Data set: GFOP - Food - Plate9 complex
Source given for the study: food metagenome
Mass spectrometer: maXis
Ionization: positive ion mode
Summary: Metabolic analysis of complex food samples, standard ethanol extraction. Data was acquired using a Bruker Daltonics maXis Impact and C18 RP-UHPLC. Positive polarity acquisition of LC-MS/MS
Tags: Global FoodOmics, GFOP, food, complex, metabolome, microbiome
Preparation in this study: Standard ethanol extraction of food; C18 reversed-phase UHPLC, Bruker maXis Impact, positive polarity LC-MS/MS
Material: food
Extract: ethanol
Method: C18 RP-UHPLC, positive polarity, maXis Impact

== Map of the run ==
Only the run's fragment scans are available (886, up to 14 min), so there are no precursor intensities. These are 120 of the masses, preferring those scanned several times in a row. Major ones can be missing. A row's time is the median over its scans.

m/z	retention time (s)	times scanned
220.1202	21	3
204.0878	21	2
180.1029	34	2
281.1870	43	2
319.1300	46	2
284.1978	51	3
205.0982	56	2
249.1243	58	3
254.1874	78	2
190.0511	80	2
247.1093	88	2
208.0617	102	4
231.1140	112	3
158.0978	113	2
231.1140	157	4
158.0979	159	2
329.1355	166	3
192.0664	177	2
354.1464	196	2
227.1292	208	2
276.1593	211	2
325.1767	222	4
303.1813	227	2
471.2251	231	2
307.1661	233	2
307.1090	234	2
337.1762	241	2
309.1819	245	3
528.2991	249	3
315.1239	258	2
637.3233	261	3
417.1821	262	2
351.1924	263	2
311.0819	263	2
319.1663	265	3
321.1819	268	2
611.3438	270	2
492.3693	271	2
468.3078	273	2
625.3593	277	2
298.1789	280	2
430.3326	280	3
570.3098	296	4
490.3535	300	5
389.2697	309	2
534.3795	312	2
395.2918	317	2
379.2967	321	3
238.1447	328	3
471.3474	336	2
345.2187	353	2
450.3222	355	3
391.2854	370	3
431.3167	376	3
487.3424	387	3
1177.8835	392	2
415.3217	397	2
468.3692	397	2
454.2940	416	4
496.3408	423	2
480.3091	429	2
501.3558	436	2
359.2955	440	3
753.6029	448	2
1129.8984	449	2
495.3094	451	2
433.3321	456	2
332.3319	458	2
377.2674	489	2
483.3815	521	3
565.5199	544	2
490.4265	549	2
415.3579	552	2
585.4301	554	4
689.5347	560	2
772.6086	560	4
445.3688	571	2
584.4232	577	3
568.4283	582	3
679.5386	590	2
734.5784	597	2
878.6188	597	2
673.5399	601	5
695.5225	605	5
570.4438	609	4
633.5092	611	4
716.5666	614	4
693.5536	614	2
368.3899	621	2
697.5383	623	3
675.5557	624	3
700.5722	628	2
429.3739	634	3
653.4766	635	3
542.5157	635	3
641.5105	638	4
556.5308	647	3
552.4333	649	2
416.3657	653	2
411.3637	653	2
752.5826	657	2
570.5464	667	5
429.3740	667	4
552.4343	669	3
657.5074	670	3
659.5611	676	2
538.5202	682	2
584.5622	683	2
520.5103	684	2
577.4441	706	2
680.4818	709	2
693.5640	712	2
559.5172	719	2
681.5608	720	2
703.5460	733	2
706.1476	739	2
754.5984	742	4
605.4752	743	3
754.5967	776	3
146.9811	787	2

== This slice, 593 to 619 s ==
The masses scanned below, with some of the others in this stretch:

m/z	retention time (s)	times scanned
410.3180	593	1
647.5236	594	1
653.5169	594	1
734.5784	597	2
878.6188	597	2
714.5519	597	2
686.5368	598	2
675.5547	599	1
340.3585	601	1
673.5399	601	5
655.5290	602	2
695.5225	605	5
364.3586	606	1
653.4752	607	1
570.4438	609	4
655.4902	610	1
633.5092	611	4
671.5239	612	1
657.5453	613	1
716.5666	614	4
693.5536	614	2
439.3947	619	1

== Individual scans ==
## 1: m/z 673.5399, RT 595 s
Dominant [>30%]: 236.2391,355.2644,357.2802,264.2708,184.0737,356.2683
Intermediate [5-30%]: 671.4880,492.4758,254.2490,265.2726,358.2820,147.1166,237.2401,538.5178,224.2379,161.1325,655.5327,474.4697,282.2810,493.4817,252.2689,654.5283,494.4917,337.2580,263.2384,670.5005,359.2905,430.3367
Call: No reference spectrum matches. Formula: undetermined. Small ions: 161.1325 C12H17+.

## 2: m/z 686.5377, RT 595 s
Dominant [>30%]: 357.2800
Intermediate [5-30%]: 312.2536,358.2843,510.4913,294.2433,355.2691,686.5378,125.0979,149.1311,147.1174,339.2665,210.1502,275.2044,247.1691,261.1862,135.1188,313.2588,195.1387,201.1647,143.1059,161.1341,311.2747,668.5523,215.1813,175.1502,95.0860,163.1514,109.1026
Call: Best ion formula, uncertain: C42H72NO6+.
Peak formulas, by exact mass:
- m/z 95.0860 C7H11+
- m/z 109.1026 C8H13+
- m/z 125.0979 C8H13O+
- m/z 147.1174 C11H15+
- m/z 161.1341 C12H17+
- m/z 175.1502 C13H19+
- m/z 195.1387 C12H19O2+
- m/z 201.1647 C15H21+
- m/z 210.1502 C12H20NO2+
- m/z 215.1813 C16H23+
- m/z 261.1862 C17H25O2+
- m/z 294.2433 C18H32NO2+
- m/z 311.2747 C23H35+
- m/z 312.2536 C18H34NO3+
- m/z 357.2800 C24H37O2+
- m/z 510.4913 C32H64NO3+
- m/z 686.5378 C42H72NO6+ precursor

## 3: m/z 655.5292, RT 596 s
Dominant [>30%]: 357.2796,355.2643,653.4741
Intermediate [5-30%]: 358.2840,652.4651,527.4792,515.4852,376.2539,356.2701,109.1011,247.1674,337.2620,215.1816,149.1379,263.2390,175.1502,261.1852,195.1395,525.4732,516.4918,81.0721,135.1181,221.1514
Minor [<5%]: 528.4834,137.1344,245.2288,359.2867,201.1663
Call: Best ion formula, uncertain: C42H71O5+.
Peak formulas, by exact mass:
- m/z 109.1011 C8H13+
- m/z 135.1181 C10H15+
- m/z 175.1502 C13H19+
- m/z 195.1395 C12H19O2+
- m/z 215.1816 C16H23+
- m/z 245.2288 C18H29+
- m/z 261.1852 C17H25O2+
- m/z 263.2390 C18H31O+
- m/z 355.2643 C24H35O2+
- m/z 357.2796 C24H37O2+
- m/z 515.4852 C35H63O2+
Chance of each structure for C42H70O5 [M+H]+:
- CCCCCC=CCC=CCCCCCCCC(=O)OC1CCC2(C)C(CCC3C2CC(O)C2(C)C(C(C)CCC(=O)O)CCC32)C1 (0.37)
- none of these (0.63)

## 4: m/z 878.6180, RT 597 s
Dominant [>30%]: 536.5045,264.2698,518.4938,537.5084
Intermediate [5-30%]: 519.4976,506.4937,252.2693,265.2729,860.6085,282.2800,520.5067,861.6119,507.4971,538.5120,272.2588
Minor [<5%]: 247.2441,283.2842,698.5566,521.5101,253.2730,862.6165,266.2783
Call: A weak lead: Hex2Cer 34:1;O3, C46H87NO14, [M+H]+.
Peak formulas, by exact mass:
- m/z 252.2693 C17H34N+
- m/z 264.2698 C18H34N+
- m/z 272.2588 C16H34NO2+
- m/z 282.2800 C18H36NO+
- m/z 506.4937 C33H64NO2+
- m/z 518.4938 C34H64NO2+
- m/z 536.5045 C34H66NO3+

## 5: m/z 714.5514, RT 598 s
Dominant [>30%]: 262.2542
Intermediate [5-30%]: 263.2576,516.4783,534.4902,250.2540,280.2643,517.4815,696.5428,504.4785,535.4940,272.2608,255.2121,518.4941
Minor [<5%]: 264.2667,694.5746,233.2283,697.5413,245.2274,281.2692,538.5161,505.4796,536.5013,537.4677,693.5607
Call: A weak lead: HexCer 34:2;O3, C40H75NO9, [M+H]+.
Peak formulas, by exact mass:
- m/z 250.2540 C17H32N+
- m/z 255.2121 C19H27+
- m/z 262.2542 C18H32N+
- m/z 272.2608 C16H34NO2+
- m/z 280.2643 C18H34NO+
- m/z 504.4785 C33H62NO2+
- m/z 518.4941 C34H64NO2+
- m/z 534.4902 C34H64NO3+
- m/z 696.5428 C40H74NO8+ (loss of H2O)

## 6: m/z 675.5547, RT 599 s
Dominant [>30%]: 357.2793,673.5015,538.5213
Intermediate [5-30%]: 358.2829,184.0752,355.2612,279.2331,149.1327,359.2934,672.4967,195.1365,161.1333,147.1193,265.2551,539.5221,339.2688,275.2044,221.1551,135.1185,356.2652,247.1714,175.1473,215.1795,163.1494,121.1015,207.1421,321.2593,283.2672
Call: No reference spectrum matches. Formula: undetermined. Small ions: 163.1494 C12H19+, 161.1333 C12H17+, 149.1327 C11H17+, 135.1185 C10H15+, 121.1015 C9H13+.

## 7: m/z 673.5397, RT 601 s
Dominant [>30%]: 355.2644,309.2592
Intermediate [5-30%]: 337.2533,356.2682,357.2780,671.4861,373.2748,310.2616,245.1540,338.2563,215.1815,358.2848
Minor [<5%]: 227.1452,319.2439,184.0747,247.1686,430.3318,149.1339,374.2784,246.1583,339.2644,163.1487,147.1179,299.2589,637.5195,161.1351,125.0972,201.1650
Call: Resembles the [M+H]+ spectrum of *OC1CCC2(C)C(C1)CC(O)C1C2CC(O)C2(C)C(C(C)CCC(=O)O)CCC12 with * = one 12:1 acyl chain (m/z 589.4463); the precursor differs by +C6H12. So [M+H]+ of C42H72O6. The scaffold is a hypothesis.
Peak formulas, by exact mass:
- m/z 147.1179 C11H15+
- m/z 163.1487 C12H19+
- m/z 201.1650 C15H21+
- m/z 215.1815 C16H23+
- m/z 227.1452 C16H19O+
- m/z 245.1540 C16H21O2+
- m/z 309.2592 C23H33+
- m/z 319.2439 C24H31+
- m/z 337.2533 C24H33O+
- m/z 355.2644 C24H35O2+
- m/z 373.2748 C24H37O3+
- m/z 637.5195 C42H69O4+ (loss of 2 H2O)

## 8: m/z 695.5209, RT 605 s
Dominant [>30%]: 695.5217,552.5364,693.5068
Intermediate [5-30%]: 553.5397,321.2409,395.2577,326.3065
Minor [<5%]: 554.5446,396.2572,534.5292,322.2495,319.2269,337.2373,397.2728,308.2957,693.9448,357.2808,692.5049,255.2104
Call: Elutes with scan 7, and the two masses fit one molecule, C42H72O6, as [M+H]+ there and [M+Na]+ here. That would make the ion C42H72NaO6+.

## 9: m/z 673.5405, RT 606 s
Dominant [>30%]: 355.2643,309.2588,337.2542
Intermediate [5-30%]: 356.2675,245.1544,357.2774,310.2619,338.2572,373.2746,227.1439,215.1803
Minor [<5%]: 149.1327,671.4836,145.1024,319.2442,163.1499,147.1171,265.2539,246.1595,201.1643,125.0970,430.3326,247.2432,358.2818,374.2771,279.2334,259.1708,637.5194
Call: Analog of *OC1CCC2(C)C(C1)CC(O)C1C2CC(O)C2(C)C(C(C)CCC(=O)O)CCC12 with * = one 12:1 acyl chain; mass difference +84.0939, +C6H12. Ion C42H73O6+, neutral C42H72O6. Likely change: C6H12 more (longer chain). The formula is firmer than the structure.
Peak formulas, by exact mass:
- m/z 145.1024 C11H13+
- m/z 147.1171 C11H15+
- m/z 163.1499 C12H19+
- m/z 201.1643 C15H21+
- m/z 215.1803 C16H23+
- m/z 227.1439 C16H19O+
- m/z 245.1544 C16H21O2+
- m/z 247.2432 C18H31+
- m/z 259.1708 C17H23O2+
- m/z 265.2539 C18H33O+
- m/z 279.2334 C18H31O2+
- m/z 309.2588 C23H33+
- m/z 319.2442 C24H31+
- m/z 337.2542 C24H33O+
- m/z 355.2643 C24H35O2+
- m/z 373.2746 C24H37O3+
- m/z 637.5194 C42H69O4+ (loss of 2 H2O)

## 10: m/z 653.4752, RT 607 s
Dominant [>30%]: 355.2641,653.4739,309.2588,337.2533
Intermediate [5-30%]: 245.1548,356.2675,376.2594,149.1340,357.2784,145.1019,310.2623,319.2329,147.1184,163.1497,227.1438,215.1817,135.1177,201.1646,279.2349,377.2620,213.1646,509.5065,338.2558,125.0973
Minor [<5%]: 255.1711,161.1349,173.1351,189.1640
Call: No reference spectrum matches. Ranked ion formulas (unconfirmed): C36H65N2O8+, score 0.19. Small ions: 163.1497 C12H19+, 149.1340 C11H17+, 147.1184 C11H15+, 145.1019 C11H13+, 135.1177 C10H15+, 125.0973 C8H13O+.

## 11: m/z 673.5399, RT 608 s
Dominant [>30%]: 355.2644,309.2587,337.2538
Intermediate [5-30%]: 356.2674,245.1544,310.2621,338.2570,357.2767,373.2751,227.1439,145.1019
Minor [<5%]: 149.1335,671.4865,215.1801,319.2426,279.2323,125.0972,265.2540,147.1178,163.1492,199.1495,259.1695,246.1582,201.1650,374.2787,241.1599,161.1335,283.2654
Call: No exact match. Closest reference: *OC1CCC2(C)C(C1)CC(O)C1C2CC(O)C2(C)C(C(C)CCC(=O)O)CCC12 with * = one 12:1 acyl chain ([M+H]+ 589.4463), shifted by +84.0939 (+C6H12). Formula C42H72O6, [M+H]+. Suggests C6H12 more (longer chain). The scaffold is a hypothesis.
Peak formulas, by exact mass:
- m/z 145.1019 C11H13+
- m/z 147.1178 C11H15+
- m/z 161.1335 C12H17+
- m/z 163.1492 C12H19+
- m/z 199.1495 C15H19+
- m/z 201.1650 C15H21+
- m/z 215.1801 C16H23+
- m/z 227.1439 C16H19O+
- m/z 245.1544 C16H21O2+
- m/z 259.1695 C17H23O2+
- m/z 265.2540 C18H33O+
- m/z 279.2323 C18H31O2+
- m/z 309.2587 C23H33+
- m/z 319.2426 C24H31+
- m/z 337.2538 C24H33O+
- m/z 355.2644 C24H35O2+
- m/z 373.2751 C24H37O3+

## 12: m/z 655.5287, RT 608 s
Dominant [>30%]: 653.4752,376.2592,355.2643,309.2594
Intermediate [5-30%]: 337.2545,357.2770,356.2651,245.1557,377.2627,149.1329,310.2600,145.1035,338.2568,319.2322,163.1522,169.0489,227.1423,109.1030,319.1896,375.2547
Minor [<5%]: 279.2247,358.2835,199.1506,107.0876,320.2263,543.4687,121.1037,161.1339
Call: C42H71O5+; most likely C42H70O5 as [M+H]+. No structure assigned.

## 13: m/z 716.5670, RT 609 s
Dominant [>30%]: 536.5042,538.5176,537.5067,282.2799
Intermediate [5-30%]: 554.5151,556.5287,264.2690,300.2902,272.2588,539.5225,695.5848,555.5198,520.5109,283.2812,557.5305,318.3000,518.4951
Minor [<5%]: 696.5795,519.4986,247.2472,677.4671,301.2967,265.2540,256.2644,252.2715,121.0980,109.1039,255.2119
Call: C40H78NO9+; most likely C40H77NO9 as [M+H]+. No structure assigned.
Peak formulas, by exact mass:
- m/z 264.2690 C18H34N+
- m/z 272.2588 C16H34NO2+
- m/z 282.2799 C18H36NO+
- m/z 300.2902 C18H38NO2+
- m/z 518.4951 C34H64NO2+
- m/z 519.4986 C38H63+
- m/z 520.5109 C34H66NO2+
- m/z 536.5042 C34H66NO3+
- m/z 554.5151 C34H68NO4+

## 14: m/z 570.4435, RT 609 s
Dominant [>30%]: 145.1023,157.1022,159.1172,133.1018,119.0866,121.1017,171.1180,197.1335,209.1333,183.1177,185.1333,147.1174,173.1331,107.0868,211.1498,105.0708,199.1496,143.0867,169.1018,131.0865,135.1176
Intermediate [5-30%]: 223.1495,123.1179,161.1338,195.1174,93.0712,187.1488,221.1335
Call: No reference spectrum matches. Ranked ion formulas (unconfirmed): C38H56N3O+, score 0.11. Small ions: 173.1331 C13H17+, 171.1180 C13H15+, 169.1018 C13H13+, 161.1338 C12H17+, 159.1172 C12H15+, 157.1022 C12H13+, 147.1174 C11H15+, 145.1023 C11H13+, 143.0867 C11H11+, 135.1176 C10H15+, 133.1018 C10H13+, 131.0865 C10H11+, 123.1179 C9H15+, 121.1017 C9H13+, 119.0866 C9H11+, 107.0868 C8H11+, 105.0708 C8H9+, 93.0712 C7H9+.

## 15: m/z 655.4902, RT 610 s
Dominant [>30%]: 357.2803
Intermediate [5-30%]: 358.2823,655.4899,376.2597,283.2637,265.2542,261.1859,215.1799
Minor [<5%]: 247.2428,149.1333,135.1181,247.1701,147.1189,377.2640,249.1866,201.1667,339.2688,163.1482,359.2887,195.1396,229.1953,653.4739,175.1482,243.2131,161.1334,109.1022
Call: Best ion formula, uncertain: C39H68NaO6+.
Peak formulas, by exact mass:
- m/z 149.1333 C11H17+
- m/z 215.1799 C16H23+
- m/z 247.2428 C18H31+
- m/z 261.1859 C17H25O2+
- m/z 265.2542 C18H33O+
- m/z 283.2637 C18H35O2+
- m/z 655.4899 C39H68NaO6+ precursor

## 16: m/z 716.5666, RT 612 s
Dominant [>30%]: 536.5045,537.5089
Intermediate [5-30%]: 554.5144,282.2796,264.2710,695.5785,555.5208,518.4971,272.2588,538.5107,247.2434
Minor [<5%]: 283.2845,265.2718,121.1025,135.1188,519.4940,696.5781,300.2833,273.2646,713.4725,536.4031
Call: C40H78NO9+; most likely C40H77NO9 as [M+H]+. No structure assigned.
Peak formulas, by exact mass:
- m/z 247.2434 C18H31+
- m/z 264.2710 C18H34N+
- m/z 272.2588 C16H34NO2+
- m/z 282.2796 C18H36NO+
- m/z 518.4971 C34H64NO2+
- m/z 536.5045 C34H66NO3+

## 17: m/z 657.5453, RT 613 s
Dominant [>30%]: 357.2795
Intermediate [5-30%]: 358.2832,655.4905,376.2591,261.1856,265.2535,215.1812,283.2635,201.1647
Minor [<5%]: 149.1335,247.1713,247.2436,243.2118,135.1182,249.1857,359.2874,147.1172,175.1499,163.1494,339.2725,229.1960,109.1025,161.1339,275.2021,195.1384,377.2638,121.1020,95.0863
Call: C42H73O5+; most likely C42H72O5 as [M+H]+. No structure assigned.
Peak formulas, by exact mass:
- m/z 149.1335 C11H17+
- m/z 201.1647 C15H21+
- m/z 215.1812 C16H23+
- m/z 243.2118 C18H27+
- m/z 247.1713 C16H23O2+
- m/z 247.2436 C18H31+
- m/z 261.1856 C17H25O2+
- m/z 265.2535 C18H33O+
- m/z 283.2635 C18H35O2+
- m/z 357.2795 C24H37O2+

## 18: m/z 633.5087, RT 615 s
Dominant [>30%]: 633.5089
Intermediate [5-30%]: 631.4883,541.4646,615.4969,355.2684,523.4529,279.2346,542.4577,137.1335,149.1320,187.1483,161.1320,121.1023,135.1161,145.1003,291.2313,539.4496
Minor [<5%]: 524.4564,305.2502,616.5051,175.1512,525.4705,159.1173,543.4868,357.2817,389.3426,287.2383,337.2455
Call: Best ion formula, uncertain: C39H69O6+.

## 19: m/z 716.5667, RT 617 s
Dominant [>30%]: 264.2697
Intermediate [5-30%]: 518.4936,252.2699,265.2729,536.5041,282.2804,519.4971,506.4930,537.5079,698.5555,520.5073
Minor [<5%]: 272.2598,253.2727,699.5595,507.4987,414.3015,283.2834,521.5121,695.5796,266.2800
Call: C40H78NO9+; most likely C40H77NO9 as [M+H]+. No structure assigned.
Peak formulas, by exact mass:
- m/z 252.2699 C17H34N+
- m/z 264.2697 C18H34N+
- m/z 272.2598 C16H34NO2+
- m/z 282.2804 C18H36NO+
- m/z 518.4936 C34H64NO2+
- m/z 536.5041 C34H66NO3+

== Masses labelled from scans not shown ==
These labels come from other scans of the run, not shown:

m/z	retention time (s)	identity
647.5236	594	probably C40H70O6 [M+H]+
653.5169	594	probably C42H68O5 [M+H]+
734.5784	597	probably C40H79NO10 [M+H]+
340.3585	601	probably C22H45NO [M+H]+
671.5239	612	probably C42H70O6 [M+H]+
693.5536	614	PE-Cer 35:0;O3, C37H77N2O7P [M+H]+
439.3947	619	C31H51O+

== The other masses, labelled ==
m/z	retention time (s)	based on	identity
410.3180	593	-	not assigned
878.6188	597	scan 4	tentatively Hex2Cer 34:1;O3, C46H87NO14 [M+H]+
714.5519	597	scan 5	tentatively HexCer 34:2;O3, C40H75NO9 [M+H]+
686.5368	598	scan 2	tentatively C42H72NO6+
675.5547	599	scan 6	not assigned
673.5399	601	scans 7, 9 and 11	probably C42H72O6 [M+H]+
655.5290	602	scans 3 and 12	probably C42H70O5 [M+H]+
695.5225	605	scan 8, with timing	probably [M+Na]+ of the molecule that gives 673.5399 (C42H72O6)
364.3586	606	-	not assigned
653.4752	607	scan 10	not assigned
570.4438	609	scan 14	not assigned
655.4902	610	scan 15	tentatively C39H68NaO6+
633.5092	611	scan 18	tentatively C39H69O6+
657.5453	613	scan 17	probably C42H72O5 [M+H]+
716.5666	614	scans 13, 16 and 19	probably C40H77NO9 [M+H]+

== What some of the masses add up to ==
- At 601 s, 2 masses probably come from one molecule, C42H72O6: 673.5399 [M+H]+ and 695.5225 [M+Na]+.